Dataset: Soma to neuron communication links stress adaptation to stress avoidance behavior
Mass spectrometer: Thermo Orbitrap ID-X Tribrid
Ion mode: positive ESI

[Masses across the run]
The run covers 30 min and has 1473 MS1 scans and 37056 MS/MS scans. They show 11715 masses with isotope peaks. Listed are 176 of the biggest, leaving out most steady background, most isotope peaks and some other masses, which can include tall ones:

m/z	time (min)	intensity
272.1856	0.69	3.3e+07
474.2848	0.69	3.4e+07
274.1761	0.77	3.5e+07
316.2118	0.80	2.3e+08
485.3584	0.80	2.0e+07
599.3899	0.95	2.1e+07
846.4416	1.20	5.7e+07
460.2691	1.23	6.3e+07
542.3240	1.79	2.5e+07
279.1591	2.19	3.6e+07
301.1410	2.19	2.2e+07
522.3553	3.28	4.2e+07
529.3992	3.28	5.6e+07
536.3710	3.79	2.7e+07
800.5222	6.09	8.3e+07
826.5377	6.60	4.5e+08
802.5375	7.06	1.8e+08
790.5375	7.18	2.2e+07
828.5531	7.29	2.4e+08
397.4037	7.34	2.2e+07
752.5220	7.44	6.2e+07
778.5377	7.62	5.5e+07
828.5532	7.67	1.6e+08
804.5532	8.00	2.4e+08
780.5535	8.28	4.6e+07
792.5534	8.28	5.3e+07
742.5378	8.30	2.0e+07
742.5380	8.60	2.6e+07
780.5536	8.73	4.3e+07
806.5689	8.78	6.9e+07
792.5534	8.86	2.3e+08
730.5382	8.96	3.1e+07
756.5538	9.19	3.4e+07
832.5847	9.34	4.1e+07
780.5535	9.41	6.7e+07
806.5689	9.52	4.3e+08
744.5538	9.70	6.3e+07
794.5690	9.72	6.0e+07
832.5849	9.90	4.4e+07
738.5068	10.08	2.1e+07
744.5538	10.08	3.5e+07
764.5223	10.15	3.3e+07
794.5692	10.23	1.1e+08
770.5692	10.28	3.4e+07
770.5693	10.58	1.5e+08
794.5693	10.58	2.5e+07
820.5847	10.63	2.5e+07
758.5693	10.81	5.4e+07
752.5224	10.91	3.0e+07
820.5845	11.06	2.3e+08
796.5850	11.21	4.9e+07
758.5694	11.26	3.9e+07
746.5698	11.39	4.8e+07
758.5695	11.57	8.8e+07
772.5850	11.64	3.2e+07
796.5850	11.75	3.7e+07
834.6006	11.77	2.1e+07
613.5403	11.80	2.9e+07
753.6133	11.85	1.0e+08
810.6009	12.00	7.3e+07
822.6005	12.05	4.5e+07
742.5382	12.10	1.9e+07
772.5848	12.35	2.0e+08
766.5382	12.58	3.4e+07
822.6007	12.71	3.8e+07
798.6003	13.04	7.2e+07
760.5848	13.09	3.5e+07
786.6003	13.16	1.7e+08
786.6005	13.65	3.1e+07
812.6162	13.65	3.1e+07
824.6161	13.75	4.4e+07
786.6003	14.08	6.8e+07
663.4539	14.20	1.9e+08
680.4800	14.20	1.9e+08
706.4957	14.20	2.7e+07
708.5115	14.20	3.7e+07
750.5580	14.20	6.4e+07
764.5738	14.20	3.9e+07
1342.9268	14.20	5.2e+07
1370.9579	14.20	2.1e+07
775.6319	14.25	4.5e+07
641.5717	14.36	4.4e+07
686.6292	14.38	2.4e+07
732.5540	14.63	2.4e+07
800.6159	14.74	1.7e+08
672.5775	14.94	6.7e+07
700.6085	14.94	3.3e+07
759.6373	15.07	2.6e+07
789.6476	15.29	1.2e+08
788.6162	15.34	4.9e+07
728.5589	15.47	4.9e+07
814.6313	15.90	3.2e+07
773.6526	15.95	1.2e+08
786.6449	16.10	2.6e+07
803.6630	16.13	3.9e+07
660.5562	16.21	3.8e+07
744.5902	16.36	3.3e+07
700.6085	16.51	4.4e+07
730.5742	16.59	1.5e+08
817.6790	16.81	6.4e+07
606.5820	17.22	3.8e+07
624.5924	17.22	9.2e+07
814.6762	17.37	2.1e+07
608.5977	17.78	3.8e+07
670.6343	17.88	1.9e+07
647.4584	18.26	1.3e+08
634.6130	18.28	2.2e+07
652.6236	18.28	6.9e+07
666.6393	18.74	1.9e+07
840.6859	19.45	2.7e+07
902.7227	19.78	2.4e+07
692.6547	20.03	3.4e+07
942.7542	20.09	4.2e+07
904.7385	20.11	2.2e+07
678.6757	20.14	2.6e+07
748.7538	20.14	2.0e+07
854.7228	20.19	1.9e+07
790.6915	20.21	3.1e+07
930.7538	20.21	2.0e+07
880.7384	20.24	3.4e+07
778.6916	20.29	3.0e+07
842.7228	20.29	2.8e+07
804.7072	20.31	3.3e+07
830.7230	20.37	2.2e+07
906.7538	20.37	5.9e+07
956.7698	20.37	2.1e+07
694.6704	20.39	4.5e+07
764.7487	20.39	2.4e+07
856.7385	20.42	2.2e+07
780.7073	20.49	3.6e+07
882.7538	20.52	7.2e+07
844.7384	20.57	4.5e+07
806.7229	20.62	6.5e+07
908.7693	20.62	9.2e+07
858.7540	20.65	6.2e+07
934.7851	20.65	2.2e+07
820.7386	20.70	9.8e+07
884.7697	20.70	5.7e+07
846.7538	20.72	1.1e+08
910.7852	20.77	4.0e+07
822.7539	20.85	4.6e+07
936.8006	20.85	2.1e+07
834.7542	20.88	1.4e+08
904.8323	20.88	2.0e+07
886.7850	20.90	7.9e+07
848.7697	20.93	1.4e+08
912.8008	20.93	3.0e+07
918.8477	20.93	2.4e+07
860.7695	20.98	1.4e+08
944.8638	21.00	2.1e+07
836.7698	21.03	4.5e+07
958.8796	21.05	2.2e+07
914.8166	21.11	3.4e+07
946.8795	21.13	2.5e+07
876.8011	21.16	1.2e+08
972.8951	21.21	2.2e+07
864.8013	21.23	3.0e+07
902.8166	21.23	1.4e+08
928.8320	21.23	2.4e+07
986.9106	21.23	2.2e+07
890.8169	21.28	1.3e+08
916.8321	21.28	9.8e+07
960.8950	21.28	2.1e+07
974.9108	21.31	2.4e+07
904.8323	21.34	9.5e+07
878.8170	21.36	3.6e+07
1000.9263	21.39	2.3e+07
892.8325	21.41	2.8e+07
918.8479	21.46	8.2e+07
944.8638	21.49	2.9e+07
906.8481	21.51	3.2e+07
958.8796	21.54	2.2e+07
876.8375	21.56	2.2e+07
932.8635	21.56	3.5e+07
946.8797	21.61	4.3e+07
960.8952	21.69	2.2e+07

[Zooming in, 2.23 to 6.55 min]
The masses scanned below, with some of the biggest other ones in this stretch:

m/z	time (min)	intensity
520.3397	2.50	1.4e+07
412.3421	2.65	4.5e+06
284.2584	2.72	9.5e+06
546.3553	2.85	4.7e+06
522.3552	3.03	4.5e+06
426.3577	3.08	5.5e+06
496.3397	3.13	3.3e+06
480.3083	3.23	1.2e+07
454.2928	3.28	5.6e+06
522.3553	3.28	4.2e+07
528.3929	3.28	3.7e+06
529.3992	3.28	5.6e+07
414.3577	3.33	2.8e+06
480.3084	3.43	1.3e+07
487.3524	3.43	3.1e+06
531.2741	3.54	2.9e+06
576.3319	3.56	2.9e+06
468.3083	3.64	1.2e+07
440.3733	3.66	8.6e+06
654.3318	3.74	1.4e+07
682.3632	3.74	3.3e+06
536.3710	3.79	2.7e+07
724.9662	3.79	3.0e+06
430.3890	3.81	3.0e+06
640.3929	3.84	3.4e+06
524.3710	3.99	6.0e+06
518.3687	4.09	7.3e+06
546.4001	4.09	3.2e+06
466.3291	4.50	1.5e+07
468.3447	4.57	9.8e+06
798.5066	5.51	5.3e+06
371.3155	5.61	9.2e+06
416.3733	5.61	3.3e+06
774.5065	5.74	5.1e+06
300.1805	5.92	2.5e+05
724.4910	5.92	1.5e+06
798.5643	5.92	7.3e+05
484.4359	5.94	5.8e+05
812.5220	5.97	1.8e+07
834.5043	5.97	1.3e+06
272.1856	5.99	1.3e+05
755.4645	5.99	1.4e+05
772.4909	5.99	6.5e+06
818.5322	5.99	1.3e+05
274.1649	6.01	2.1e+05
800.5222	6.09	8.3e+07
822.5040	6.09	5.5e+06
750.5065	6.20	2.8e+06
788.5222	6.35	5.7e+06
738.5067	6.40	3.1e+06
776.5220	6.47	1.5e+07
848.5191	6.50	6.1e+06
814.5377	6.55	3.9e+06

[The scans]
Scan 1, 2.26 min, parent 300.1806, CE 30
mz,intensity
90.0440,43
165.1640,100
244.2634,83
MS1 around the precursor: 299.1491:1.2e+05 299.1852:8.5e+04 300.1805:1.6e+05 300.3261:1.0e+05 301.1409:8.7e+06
Best ion formula, uncertain: C15H26NO5+. This scan alone may not settle the call. The spectrum may be mixed.

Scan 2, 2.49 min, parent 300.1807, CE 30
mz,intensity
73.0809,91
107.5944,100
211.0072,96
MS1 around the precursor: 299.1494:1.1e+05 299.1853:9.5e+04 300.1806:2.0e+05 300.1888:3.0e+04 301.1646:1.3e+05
Best ion formula, uncertain: C15H26NO5+. This scan alone may not settle the call. Much of the strong signal is not assigned to this ion.

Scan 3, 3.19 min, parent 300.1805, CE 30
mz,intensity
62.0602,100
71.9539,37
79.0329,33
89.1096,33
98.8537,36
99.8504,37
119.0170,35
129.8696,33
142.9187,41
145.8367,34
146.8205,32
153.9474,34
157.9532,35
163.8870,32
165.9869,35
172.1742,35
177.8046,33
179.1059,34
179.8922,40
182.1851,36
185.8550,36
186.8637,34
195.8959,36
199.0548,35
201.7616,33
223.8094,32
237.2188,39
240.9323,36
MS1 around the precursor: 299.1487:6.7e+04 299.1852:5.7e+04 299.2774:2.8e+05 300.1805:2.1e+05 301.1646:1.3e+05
Best ion formula, uncertain: C15H26NO5+. Much of the strong signal is not assigned to this ion.

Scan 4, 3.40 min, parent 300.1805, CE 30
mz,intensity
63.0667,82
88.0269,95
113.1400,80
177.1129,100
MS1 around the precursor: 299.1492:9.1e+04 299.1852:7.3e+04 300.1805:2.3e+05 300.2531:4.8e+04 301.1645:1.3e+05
Best ion formula, uncertain: C15H26NO5+. This scan alone may not settle the call.

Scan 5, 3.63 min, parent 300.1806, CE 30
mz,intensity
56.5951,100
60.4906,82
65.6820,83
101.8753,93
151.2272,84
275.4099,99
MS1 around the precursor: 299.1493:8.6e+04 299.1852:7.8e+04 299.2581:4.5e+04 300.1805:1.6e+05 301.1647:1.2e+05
Best ion formula, uncertain: C15H26NO5+. This scan alone may not settle the call. Much of the strong signal is not assigned to this ion.

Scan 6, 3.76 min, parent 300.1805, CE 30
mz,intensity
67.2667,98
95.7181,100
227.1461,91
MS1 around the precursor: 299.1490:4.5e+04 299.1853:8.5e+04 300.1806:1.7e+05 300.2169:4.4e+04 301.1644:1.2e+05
Best ion formula, uncertain: C15H26NO5+. Another ion of the same compound would help confirm this. Much of the strong signal is not assigned to this ion.

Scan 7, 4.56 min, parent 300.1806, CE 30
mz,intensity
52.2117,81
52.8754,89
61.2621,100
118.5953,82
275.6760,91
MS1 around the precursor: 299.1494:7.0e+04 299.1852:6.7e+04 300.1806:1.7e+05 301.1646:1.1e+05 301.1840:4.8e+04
Best ion formula, uncertain: C15H26NO5+. This scan alone may not settle the call. Much of the strong signal is not assigned to this ion.

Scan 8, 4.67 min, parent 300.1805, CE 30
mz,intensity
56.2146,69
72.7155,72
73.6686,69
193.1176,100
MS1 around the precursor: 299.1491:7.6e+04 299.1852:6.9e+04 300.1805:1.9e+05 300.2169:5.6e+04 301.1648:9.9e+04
Best ion formula, uncertain: C15H26NO5+. This scan alone may not settle the call. Much of the strong signal is not assigned to this ion.

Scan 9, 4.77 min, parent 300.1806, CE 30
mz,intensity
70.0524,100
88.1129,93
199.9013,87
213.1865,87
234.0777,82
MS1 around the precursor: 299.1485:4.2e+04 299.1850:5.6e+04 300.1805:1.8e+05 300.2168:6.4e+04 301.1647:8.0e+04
Best ion formula, uncertain: C15H26NO5+. This scan alone may not settle the call. Much of the strong signal is not assigned to this ion.

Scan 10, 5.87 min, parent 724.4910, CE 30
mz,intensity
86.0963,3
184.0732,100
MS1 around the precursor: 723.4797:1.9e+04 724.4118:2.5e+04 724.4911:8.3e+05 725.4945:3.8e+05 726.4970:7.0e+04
C40H71NO8P+; most likely C40H70NO8P as [M+H]+. No structure assigned. Estimated probability 0.98.
Assigned peaks: m/z 184.0732 C5H15NO4P+

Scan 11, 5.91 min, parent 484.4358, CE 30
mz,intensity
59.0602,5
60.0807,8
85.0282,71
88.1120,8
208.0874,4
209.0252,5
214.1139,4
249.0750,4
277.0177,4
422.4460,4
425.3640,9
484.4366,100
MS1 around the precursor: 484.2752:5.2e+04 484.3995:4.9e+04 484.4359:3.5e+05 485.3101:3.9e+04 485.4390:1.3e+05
CAR 22:0, C29H57NO4, [M+H]+; acylcarnitine by its class-specific fragments.
Assigned peaks: m/z 484.4366 C29H58NO4+ (precursor); m/z 88.1120 C5H14N+; m/z 85.0282 C4H5O2+; m/z 60.0807 C3H10N+

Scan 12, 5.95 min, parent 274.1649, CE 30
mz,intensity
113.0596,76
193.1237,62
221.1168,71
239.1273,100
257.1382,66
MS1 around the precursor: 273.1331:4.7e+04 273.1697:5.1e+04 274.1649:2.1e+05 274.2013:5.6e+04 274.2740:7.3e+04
The ion is C13H24NO5+. Estimated probability 0.98.
Assigned peaks: m/z 257.1382 C13H21O5+ (NH3 lost); m/z 239.1273 C13H19O4+ (H2O + NH3 lost); m/z 221.1168 C13H17O3+ (2 H2O + NH3 lost); m/z 113.0596 C6H9O2+

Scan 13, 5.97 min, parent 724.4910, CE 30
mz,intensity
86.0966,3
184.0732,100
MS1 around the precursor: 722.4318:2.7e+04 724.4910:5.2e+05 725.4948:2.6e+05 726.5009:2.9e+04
PC 32:5, C40H70NO8P, [M+H]+; phosphatidylcholine by its class-specific fragments.
Assigned peaks: m/z 184.0732 C5H15NO4P+

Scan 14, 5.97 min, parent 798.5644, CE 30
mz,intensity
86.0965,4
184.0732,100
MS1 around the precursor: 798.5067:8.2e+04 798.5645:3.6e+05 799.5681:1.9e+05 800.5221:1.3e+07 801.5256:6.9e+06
Lipid PC 36:4;O (C44H80NO9P, [M+H]+); chains and positions are not fixed. Estimated probability 0.98.
Assigned peaks: m/z 184.0732 C5H15NO4P+

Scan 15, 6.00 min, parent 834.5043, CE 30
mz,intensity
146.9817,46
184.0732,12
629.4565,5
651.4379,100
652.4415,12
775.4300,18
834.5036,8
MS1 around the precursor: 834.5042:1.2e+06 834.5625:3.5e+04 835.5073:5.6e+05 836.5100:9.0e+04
Best ion formula, uncertain: C47H74NNaO8P+.
Assigned peaks: m/z 834.5036 C47H74NNaO8P+ (precursor); m/z 775.4300 C44H65NaO8P+ (C3H9N lost); m/z 629.4565 C42H61O4+; m/z 146.9817 C2H5NaO4P+

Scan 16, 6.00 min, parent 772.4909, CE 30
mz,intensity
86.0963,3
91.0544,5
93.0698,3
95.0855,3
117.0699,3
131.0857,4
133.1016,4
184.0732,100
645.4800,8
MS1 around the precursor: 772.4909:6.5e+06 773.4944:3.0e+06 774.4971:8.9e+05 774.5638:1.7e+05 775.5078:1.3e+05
[M+H]+ of PC 36:9, C44H70NO8P (rule-based lipid annotation). Sum composition; the individual chains are not resolved.
Assigned peaks: m/z 184.0732 C5H15NO4P+; m/z 91.0544 C7H7+

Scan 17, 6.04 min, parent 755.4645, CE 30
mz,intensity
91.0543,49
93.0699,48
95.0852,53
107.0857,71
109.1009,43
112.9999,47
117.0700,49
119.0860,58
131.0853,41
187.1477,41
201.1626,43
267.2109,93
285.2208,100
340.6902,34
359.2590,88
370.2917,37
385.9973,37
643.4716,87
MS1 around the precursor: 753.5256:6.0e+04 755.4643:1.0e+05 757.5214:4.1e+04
Best ion formula, uncertain: C42H69NaO8P+. Another ion of the same compound would help confirm this. Estimated probability 0.89.
Assigned peaks: m/z 285.2208 C20H29O+; m/z 267.2109 C20H27+; m/z 201.1626 C15H21+; m/z 187.1477 C14H19+; m/z 131.0853 C10H11+; m/z 119.0860 C9H11+; m/z 117.0700 C9H9+; m/z 109.1009 C8H13+; m/z 107.0857 C8H11+; m/z 95.0852 C7H11+; m/z 93.0699 C7H9+; m/z 91.0543 C7H7+

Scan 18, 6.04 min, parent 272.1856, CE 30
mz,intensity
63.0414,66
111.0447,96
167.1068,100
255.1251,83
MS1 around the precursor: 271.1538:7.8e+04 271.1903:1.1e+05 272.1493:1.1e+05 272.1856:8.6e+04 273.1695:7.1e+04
Best ion formula, uncertain: C14H26NO4+. This scan alone may not settle the call. Estimated probability 0.88. The spectrum may be mixed.
Assigned peaks: m/z 167.1068 C10H15O2+; m/z 111.0447 C6H7O2+

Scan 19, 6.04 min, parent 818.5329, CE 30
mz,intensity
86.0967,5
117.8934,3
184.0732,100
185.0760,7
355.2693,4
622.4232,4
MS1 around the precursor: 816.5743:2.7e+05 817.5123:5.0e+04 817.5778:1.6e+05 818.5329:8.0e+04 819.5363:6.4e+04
Lipid PC 38:8;O (C46H76NO9P, [M+H]+); chains and positions are not fixed. Estimated probability 0.94.
Assigned peaks: m/z 184.0732 C5H15NO4P+; m/z 86.0967 C5H12N+

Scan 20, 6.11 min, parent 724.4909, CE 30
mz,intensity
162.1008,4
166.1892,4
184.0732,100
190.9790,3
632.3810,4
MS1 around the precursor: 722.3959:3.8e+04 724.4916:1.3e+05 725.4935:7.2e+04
phosphatidylcholine; PC 32:5; C40H70NO8P; [M+H]+. Only the total of carbons and double bonds is known.
Assigned peaks: m/z 184.0732 C5H15NO4P+

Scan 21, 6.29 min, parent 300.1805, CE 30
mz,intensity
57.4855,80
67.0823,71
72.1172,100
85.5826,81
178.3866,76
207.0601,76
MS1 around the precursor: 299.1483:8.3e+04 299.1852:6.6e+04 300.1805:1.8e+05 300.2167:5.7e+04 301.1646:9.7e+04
Best ion formula, uncertain: C15H26NO5+. This scan alone may not settle the call. Much of the strong signal is not assigned to this ion.

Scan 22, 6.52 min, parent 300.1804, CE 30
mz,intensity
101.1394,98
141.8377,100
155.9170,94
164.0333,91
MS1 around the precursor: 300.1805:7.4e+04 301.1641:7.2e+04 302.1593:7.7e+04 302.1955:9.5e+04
Best ion formula, uncertain: C15H26NO5+. This scan alone may not settle the call. Much of the strong signal is not assigned to this ion.

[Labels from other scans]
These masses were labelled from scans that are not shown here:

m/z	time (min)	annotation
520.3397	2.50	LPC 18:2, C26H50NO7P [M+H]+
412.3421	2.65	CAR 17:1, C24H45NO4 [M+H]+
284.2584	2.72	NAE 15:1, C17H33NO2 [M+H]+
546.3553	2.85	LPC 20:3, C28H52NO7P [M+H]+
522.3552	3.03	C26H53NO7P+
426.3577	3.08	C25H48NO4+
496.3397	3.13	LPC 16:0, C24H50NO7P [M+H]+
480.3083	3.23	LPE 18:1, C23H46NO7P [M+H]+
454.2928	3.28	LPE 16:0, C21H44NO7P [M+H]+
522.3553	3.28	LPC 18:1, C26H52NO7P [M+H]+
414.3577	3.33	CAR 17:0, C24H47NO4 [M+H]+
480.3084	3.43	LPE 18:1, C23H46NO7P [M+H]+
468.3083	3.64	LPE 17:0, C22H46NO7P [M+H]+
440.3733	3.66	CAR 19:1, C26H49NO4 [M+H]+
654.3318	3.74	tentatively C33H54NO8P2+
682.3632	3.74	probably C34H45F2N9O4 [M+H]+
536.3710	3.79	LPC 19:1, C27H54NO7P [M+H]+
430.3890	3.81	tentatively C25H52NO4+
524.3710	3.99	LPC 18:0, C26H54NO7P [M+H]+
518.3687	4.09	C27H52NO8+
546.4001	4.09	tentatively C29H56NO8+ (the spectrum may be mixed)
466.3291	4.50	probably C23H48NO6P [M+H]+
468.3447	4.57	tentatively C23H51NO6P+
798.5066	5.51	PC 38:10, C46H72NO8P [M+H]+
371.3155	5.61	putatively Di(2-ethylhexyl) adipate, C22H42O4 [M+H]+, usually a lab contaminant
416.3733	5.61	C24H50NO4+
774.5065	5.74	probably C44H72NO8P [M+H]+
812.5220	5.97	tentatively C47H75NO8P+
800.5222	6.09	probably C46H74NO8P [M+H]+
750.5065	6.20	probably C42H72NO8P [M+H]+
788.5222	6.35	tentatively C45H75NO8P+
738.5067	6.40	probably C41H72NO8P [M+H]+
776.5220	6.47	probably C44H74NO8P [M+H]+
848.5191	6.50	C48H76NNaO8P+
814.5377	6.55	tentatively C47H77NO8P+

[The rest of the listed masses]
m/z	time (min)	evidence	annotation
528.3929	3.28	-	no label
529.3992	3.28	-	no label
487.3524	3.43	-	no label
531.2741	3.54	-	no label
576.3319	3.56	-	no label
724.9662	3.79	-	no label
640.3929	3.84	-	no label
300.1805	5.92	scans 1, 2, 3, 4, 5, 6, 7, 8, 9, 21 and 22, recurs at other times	tentatively C15H26NO5+ (the spectrum may be mixed) (perhaps background, or a peak's tail)
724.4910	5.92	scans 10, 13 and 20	PC 32:5, C40H70NO8P [M+H]+
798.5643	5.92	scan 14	PC 36:4;O, C44H80NO9P [M+H]+
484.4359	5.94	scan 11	CAR 22:0, C29H57NO4 [M+H]+
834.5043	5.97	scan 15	tentatively C47H74NNaO8P+
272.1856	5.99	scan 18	tentatively C14H26NO4+ (the spectrum may be mixed)
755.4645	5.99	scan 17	tentatively C42H69NaO8P+
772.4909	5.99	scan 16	PC 36:9, C44H70NO8P [M+H]+
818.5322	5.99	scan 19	PC 38:8;O, C46H76NO9P [M+H]+
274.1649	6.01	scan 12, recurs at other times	C13H24NO5+ (perhaps background, or a peak's tail)
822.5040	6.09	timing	probably [M+Na]+ of the molecule that gives 800.5222 (C46H74NO8P)

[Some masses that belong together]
- At 6.09 min, 2 masses probably come from one molecule, C46H74NO8P: 800.5222 [M+H]+ and 822.5040 [M+Na]+.